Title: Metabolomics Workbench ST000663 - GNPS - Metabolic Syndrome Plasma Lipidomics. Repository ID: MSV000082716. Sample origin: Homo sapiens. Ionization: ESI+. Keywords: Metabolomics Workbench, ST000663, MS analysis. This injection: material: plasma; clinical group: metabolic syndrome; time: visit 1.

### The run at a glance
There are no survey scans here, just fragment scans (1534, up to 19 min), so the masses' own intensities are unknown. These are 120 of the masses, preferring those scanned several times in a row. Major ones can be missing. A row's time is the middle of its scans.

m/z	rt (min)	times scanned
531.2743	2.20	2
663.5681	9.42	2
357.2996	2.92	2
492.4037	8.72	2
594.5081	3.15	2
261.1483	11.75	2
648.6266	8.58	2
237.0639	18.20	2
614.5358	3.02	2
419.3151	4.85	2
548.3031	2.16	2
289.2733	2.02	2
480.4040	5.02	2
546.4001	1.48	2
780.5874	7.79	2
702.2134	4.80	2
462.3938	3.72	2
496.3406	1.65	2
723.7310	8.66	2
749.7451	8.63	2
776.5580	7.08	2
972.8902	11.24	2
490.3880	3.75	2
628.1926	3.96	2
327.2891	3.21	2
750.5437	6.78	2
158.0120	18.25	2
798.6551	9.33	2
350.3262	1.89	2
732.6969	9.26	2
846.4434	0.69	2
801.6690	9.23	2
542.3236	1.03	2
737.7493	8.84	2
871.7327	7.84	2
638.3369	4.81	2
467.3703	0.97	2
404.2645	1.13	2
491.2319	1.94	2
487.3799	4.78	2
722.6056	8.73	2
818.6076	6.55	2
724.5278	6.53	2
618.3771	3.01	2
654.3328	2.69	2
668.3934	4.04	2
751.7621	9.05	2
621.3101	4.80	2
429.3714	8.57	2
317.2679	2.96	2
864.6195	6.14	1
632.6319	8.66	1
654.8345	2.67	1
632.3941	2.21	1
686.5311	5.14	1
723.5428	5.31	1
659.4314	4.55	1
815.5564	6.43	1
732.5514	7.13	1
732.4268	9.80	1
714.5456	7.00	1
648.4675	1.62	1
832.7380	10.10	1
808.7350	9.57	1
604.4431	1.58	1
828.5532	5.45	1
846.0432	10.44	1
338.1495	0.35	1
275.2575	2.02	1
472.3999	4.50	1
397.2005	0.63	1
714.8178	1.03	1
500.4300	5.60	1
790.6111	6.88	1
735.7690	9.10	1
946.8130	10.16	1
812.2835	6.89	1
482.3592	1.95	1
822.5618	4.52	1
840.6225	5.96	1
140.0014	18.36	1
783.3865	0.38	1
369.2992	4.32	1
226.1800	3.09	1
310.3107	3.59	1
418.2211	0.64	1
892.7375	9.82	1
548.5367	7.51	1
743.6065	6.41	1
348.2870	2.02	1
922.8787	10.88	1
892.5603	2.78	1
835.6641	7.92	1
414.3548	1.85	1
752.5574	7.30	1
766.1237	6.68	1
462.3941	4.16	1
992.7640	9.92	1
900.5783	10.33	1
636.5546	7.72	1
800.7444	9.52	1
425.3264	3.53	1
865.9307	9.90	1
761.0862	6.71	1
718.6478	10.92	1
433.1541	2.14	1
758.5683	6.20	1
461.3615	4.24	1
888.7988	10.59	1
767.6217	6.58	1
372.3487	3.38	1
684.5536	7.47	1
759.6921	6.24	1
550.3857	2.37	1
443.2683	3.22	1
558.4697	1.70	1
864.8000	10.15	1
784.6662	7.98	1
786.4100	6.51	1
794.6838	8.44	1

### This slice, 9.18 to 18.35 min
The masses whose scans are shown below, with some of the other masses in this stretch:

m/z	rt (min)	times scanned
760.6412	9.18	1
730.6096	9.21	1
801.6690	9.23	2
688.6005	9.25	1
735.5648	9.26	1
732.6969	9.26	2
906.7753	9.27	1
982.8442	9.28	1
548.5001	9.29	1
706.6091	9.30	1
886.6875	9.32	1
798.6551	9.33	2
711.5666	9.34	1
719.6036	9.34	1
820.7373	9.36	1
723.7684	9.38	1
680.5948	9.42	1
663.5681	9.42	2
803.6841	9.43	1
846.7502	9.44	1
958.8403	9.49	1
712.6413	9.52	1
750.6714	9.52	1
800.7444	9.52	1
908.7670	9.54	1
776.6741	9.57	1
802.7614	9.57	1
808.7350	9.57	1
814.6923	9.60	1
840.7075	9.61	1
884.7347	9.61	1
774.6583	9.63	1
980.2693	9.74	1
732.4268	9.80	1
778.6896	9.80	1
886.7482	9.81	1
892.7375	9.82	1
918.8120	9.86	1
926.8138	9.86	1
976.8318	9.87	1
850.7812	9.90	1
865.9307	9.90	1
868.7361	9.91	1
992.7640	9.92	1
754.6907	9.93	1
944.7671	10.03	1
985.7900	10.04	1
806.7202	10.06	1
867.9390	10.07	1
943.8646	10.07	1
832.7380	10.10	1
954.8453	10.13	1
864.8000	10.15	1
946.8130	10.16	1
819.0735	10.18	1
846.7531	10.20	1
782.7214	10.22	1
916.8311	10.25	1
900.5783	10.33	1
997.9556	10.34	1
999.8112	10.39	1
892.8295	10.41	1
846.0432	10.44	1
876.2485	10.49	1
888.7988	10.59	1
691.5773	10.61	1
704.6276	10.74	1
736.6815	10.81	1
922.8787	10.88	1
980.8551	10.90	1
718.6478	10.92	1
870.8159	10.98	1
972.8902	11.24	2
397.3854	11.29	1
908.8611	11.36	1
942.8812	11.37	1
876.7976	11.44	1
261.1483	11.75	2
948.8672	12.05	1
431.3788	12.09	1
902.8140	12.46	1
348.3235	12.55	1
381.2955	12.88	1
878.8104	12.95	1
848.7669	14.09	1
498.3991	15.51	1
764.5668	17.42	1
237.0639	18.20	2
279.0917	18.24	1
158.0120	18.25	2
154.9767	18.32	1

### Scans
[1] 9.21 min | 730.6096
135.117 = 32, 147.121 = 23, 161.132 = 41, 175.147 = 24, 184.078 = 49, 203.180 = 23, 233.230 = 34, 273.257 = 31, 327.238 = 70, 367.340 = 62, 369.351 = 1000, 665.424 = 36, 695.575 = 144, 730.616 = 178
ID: A weak lead: CE 22:6;O, C49H76O3, [M+NH4]+. This scan alone may not settle the call. Confidence 0.68.
Peaks: 730.616 precursor; 695.575 C49H75O2+ loss of H2O + NH3; 369.351 C27H45+; 161.132 C12H17+

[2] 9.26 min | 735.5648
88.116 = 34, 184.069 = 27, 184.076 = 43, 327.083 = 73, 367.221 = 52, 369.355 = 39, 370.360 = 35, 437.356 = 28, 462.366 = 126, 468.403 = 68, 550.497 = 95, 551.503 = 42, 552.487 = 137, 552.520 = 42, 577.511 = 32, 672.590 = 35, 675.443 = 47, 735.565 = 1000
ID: Appears at about the same time as scan 1, and together they fit one molecule, C49H76O3, as [M+NH4]+ there and [M+Na]+ here. Going by this scan only: Formula candidates: C39H80N2O8P+, score 0.08.

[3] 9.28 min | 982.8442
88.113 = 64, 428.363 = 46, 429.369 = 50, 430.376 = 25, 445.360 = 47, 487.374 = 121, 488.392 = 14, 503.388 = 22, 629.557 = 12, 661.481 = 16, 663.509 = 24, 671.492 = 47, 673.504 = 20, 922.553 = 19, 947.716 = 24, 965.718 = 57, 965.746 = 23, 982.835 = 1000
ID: By mass alone: 88.113 C5H14N+.

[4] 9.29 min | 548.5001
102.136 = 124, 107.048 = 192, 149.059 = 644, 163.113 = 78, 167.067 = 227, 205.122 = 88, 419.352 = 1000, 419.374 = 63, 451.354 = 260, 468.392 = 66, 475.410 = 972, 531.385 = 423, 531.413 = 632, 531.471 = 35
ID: Tentative composition C35H66NO3+. This scan alone may not settle the call.

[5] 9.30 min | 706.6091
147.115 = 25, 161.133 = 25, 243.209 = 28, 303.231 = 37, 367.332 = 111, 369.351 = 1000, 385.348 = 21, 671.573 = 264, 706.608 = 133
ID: [M+NH4]+ of CE 20:4;O, C47H76O3. Confidence 0.99.
Peaks: 706.608 precursor; 671.573 C47H75O2+ loss of H2O + NH3; 369.351 C27H45+

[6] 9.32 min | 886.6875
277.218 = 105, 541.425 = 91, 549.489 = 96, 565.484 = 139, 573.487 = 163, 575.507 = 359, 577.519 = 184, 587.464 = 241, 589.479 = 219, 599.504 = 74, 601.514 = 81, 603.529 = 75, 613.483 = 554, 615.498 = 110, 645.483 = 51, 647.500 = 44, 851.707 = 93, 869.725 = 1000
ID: Tentative composition C57H92NO6+. Confidence 0.62.
Peaks: 647.500 C43H67O4+; 615.498 C39H67O5+; 613.483 C39H65O5+; 599.504 C39H67O4+; 589.479 C37H65O5+; 587.464 C37H63O5+; 577.519 C37H69O4+; 573.487 C37H65O4+; 565.484 C35H65O5+; 549.489 C35H65O4+; 541.425 C35H57O4+; 277.218 C18H29O2+

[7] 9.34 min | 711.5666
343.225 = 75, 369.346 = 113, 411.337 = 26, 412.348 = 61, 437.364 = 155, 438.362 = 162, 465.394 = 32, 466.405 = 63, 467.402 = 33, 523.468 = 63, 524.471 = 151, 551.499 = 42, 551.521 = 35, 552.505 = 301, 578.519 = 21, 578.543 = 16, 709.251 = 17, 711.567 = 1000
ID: Comes out with scan 5, and together they fit one molecule, C47H76O3, as [M+NH4]+ there and [M+Na]+ here. That would make the ion C47H76NaO3+.

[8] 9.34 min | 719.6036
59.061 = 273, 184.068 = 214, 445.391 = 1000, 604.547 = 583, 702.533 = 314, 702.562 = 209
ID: Tentative composition C40H84N2O6P+. Confidence 0.61.
Peaks: 59.061 C2H7N2+

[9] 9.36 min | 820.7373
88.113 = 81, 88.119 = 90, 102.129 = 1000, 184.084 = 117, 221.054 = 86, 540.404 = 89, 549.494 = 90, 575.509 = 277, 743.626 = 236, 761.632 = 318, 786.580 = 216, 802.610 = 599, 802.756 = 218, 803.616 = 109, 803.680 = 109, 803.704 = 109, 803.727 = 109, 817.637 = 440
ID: The ion is C51H98NO6+.

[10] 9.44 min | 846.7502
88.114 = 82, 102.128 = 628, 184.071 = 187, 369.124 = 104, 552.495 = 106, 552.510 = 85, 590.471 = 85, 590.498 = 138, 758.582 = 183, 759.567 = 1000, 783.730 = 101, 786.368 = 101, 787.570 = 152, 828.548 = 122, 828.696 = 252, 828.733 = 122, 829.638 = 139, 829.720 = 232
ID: Tentative composition C53H100NO6+.

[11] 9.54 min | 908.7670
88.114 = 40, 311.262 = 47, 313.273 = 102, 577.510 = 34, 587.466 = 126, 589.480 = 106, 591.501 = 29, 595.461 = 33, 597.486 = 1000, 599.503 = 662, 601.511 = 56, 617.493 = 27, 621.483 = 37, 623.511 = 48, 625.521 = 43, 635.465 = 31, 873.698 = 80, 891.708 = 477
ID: Level 3: TG 55:7 | C58H98O6 | [M+NH4]+. Sum composition; the individual chains are not resolved.
Peaks: 625.521 C41H69O4+; 599.503 C39H67O4+; 597.486 C39H65O4+; 589.480 C37H65O5+; 587.466 C37H63O5+; 313.273 C19H37O3+

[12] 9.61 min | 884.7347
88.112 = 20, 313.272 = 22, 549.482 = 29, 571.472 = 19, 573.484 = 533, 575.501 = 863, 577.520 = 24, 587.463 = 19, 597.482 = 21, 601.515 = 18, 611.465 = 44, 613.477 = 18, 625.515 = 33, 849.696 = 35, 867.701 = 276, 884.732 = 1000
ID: Tentative composition C55H98NO7+.
Peaks: 884.732 precursor; 849.696 C55H93O6+ loss of H2O + NH3; 611.465 C39H63O5+; 575.501 C37H67O4+; 573.484 C37H65O4+

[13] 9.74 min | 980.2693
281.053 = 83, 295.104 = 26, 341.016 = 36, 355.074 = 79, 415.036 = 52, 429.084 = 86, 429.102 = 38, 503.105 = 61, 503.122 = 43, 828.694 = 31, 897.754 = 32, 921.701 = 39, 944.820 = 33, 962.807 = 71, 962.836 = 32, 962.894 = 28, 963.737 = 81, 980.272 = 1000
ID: Reads as siloxane background ion. This scan alone may not settle the call. Confidence 0.93.

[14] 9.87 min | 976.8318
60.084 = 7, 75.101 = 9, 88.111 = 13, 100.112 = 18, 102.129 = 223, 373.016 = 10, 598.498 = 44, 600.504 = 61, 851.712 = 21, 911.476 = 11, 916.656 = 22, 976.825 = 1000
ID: By mass alone: 102.129 C6H16N+, 100.112 C6H14N+, 88.111 C5H14N+.

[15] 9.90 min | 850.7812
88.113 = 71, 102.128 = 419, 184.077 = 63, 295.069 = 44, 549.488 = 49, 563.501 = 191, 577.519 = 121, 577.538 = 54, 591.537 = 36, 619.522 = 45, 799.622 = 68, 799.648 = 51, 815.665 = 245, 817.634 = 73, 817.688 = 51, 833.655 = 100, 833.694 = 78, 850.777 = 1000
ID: By mass alone: 102.128 C6H16N+, 88.113 C5H14N+.

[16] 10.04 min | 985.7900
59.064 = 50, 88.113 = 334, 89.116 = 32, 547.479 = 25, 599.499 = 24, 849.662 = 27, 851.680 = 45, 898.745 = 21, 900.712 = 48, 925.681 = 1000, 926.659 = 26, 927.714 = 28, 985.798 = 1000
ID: Tentative composition C63H105N2O6+. Another ion of the same compound would help confirm this.

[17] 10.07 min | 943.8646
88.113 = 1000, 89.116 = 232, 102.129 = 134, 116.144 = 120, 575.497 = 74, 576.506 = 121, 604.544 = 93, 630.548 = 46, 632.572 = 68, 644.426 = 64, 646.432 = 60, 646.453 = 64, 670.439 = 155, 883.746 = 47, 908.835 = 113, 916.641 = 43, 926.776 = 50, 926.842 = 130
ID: Neutral losses: NH3 to 926.842, H2O + NH3 to 908.835. By mass alone: 116.144 C7H18N+, 102.129 C6H16N+, 88.113 C5H14N+.

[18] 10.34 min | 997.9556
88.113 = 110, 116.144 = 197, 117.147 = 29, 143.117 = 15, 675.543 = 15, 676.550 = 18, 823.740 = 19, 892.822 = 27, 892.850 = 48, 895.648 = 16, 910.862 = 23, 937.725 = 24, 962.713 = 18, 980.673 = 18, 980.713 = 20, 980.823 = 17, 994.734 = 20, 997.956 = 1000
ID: By mass alone: 116.144 C7H18N+, 88.113 C5H14N+.

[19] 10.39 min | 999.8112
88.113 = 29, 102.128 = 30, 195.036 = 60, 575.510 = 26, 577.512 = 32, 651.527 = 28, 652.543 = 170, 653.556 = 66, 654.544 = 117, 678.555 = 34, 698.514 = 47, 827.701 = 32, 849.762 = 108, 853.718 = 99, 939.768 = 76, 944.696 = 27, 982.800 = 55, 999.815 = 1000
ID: Tentative composition C65H108NO6+. Confidence 0.82. Class: Glycerolipids. The selected precursor is its M+1 isotope peak.

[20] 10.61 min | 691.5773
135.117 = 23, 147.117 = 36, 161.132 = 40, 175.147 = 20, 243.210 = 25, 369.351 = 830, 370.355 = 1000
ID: Formula candidates: C45H75N2O3+, score 0.08.

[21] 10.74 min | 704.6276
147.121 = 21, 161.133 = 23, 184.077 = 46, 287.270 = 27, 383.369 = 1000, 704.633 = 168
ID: [M+NH4]+ of C48H78O2; a weak lead is CCCCCC=CCC=CCC=CCCCCCCC(=O)OC1CCC2(C)C(=CCC3C2CCC2(C)C(C(C)C=CC(C)C(C)C)CCC32)C1 or something close to it. Confidence 0.64. Class: Steroids and steroid derivatives.
Peaks: 704.633 precursor; 383.369 C28H47+; 184.077 C12H10NO+

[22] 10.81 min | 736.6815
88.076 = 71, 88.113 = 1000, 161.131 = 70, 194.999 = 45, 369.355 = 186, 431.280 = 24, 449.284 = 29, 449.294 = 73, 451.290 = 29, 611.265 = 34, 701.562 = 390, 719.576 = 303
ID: By mass alone: 88.113 C5H14N+, 88.076 C4H10NO+.

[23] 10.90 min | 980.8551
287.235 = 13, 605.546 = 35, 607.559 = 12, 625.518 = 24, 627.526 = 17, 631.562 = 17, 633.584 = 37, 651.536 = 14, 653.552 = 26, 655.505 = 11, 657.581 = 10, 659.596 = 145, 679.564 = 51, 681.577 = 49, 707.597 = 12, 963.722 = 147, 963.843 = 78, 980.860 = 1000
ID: The ion is C63H114NO6+. Confidence 0.92. Class: Glycerolipids.
Peaks: 980.860 precursor; 963.843 C63H111O6+ loss of NH3; 707.597 C47H79O4+; 681.577 C45H77O4+; 679.564 C45H75O4+; 659.596 C43H79O4+; 657.581 C43H77O4+; 653.552 C43H73O4+; 651.536 C43H71O4+; 633.584 C41H77O4+; 631.562 C41H75O4+; 627.526 C40H69NO4+•; 625.518 C41H69O4+

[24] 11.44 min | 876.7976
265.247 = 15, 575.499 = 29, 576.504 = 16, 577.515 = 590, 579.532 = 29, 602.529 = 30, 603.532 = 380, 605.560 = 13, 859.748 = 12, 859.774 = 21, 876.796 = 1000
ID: The ion is C55H104NO6+. The selected precursor is its M+2 isotope peak.

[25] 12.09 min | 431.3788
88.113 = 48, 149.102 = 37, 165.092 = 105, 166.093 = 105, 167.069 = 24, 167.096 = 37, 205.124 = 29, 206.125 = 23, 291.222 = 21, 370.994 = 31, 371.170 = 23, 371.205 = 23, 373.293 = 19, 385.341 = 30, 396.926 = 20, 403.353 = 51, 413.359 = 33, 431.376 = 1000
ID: By mass alone: 165.092 C10H13O2+, 88.113 C5H14N+.

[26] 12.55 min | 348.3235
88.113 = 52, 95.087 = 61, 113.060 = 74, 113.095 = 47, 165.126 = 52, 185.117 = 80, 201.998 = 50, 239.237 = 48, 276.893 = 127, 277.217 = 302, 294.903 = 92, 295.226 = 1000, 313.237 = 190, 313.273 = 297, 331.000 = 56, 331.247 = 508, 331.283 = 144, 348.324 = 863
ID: By mass alone: 95.087 C7H11+, 88.113 C5H14N+.

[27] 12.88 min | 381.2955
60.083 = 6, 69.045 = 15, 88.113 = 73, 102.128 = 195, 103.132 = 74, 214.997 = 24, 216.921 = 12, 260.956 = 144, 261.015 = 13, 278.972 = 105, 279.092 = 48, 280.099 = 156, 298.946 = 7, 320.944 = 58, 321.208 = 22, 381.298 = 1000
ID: By mass alone: 102.128 C6H16N+, 88.113 C5H14N+, 69.045 C3H5N2+.

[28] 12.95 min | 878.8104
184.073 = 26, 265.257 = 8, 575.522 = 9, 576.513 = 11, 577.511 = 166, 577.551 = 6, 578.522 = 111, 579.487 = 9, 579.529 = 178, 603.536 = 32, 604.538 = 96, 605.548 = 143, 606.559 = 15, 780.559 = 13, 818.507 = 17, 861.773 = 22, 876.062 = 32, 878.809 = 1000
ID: Tentative composition C55H106NO6+. The selected precursor is its M+2 isotope peak.

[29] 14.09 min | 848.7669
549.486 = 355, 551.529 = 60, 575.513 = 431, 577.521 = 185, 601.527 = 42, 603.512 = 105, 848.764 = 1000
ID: Tentative composition C53H102NO6+. This scan alone may not settle the call. Confidence 0.85.
Peaks: 848.764 precursor; 577.521 C37H69O4+; 549.486 C35H65O4+

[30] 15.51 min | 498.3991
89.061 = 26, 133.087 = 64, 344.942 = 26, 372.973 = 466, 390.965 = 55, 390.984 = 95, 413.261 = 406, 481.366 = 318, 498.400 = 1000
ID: Tentative composition C25H56NO8+. The call may need more than this one scan.

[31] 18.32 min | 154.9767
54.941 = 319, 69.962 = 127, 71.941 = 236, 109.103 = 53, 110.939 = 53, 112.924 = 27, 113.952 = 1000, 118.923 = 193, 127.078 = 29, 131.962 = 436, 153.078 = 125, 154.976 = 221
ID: Reads as inorganic or metal-containing ion. Confidence 0.80.

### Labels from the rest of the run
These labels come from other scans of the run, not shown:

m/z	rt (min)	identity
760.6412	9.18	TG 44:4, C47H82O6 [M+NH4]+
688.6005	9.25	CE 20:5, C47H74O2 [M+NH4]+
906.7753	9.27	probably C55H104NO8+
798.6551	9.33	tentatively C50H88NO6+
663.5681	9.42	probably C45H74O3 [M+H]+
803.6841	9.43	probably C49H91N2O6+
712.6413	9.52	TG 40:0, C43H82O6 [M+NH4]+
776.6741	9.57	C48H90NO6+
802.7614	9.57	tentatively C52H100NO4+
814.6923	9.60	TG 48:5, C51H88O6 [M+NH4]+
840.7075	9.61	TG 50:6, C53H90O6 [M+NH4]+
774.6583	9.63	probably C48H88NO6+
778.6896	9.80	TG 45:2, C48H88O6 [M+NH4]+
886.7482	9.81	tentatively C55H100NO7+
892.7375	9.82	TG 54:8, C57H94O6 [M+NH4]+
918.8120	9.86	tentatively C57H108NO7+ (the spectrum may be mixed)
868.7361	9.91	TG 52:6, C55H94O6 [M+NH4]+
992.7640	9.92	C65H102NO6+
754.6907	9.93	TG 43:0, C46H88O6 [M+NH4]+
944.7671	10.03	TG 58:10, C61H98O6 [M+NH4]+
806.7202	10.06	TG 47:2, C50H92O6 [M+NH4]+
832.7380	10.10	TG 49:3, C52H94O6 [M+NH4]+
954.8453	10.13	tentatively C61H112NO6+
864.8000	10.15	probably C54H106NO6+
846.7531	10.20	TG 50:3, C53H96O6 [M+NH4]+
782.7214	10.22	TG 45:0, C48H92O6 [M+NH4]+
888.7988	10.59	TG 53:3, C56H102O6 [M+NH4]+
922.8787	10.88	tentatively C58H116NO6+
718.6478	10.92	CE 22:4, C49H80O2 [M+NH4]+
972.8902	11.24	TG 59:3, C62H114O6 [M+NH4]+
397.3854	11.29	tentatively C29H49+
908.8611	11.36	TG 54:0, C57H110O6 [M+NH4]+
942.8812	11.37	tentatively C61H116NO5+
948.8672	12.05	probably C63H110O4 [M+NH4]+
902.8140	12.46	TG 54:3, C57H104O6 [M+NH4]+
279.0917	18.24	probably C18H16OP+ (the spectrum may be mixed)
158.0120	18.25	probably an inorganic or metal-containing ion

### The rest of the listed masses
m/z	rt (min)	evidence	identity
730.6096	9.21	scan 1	tentatively CE 22:6;O, C49H76O3 [M+NH4]+
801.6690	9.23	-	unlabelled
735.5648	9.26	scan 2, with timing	probably [M+Na]+ of the molecule that gives 730.6096 (tentatively CE 22:6;O)
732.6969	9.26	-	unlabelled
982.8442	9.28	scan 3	unlabelled
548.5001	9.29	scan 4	tentatively C35H66NO3+
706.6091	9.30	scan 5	CE 20:4;O, C47H76O3 [M+NH4]+
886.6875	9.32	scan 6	tentatively C57H92NO6+
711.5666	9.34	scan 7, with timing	probably [M+Na]+ of the molecule that gives 706.6091 (CE 20:4;O)
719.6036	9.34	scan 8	tentatively C40H84N2O6P+
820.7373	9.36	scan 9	probably C51H98NO6+
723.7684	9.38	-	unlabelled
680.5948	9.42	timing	probably [M+NH4]+ of the molecule that gives 663.5681 (C45H74O3)
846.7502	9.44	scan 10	tentatively C53H100NO6+
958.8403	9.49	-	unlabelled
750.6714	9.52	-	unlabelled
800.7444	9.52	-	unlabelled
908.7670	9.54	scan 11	TG 55:7, C58H98O6 [M+NH4]+
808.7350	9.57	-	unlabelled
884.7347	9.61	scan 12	tentatively C55H98NO7+
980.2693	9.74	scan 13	probably a siloxane background ion
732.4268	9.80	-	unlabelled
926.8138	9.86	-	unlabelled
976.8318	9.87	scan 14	unlabelled
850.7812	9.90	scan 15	unlabelled
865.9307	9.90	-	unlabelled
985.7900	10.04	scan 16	tentatively C63H105N2O6+
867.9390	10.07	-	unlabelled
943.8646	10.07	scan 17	unlabelled
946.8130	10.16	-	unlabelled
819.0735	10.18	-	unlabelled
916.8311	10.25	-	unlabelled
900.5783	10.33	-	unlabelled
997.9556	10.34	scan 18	unlabelled
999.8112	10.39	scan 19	perhaps an isotope peak of C65H108NO6+
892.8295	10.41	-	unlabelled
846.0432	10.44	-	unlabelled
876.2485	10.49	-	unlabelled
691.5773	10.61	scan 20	unlabelled
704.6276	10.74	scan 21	tentatively CCCCCC=CCC=CCC=CCCCCCCC(=O)OC1CCC2(C)C(=CCC3C2CCC2(C)C(C(C)C=CC(C)C(C)C)CCC32)C1 or an isomer, C48H78O2 [M+NH4]+
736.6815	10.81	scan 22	unlabelled
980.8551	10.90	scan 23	C63H114NO6+
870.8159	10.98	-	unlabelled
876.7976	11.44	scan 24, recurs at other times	perhaps an isotope peak of C55H104NO6+ (perhaps background, or a peak's tail)
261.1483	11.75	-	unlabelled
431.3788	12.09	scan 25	unlabelled
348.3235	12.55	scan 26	unlabelled
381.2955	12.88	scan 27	unlabelled
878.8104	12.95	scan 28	perhaps an isotope peak of C55H106NO6+
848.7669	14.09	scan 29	tentatively C53H102NO6+
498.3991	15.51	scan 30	tentatively C25H56NO8+
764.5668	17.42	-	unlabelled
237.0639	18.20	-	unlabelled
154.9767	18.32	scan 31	probably an inorganic or metal-containing ion

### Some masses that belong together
- At 9.21 min, 2 masses probably come from one molecule, tentatively CE 22:6;O (C49H76O3): 730.6096 [M+NH4]+ and 735.5648 [M+Na]+.
- At 9.30 min, 2 masses probably come from one molecule, CE 20:4;O (C47H76O3): 706.6091 [M+NH4]+ and 711.5666 [M+Na]+.
- At 9.42 min, 2 masses probably come from one molecule, C45H74O3: 663.5681 [M+H]+ and 680.5948 [M+NH4]+.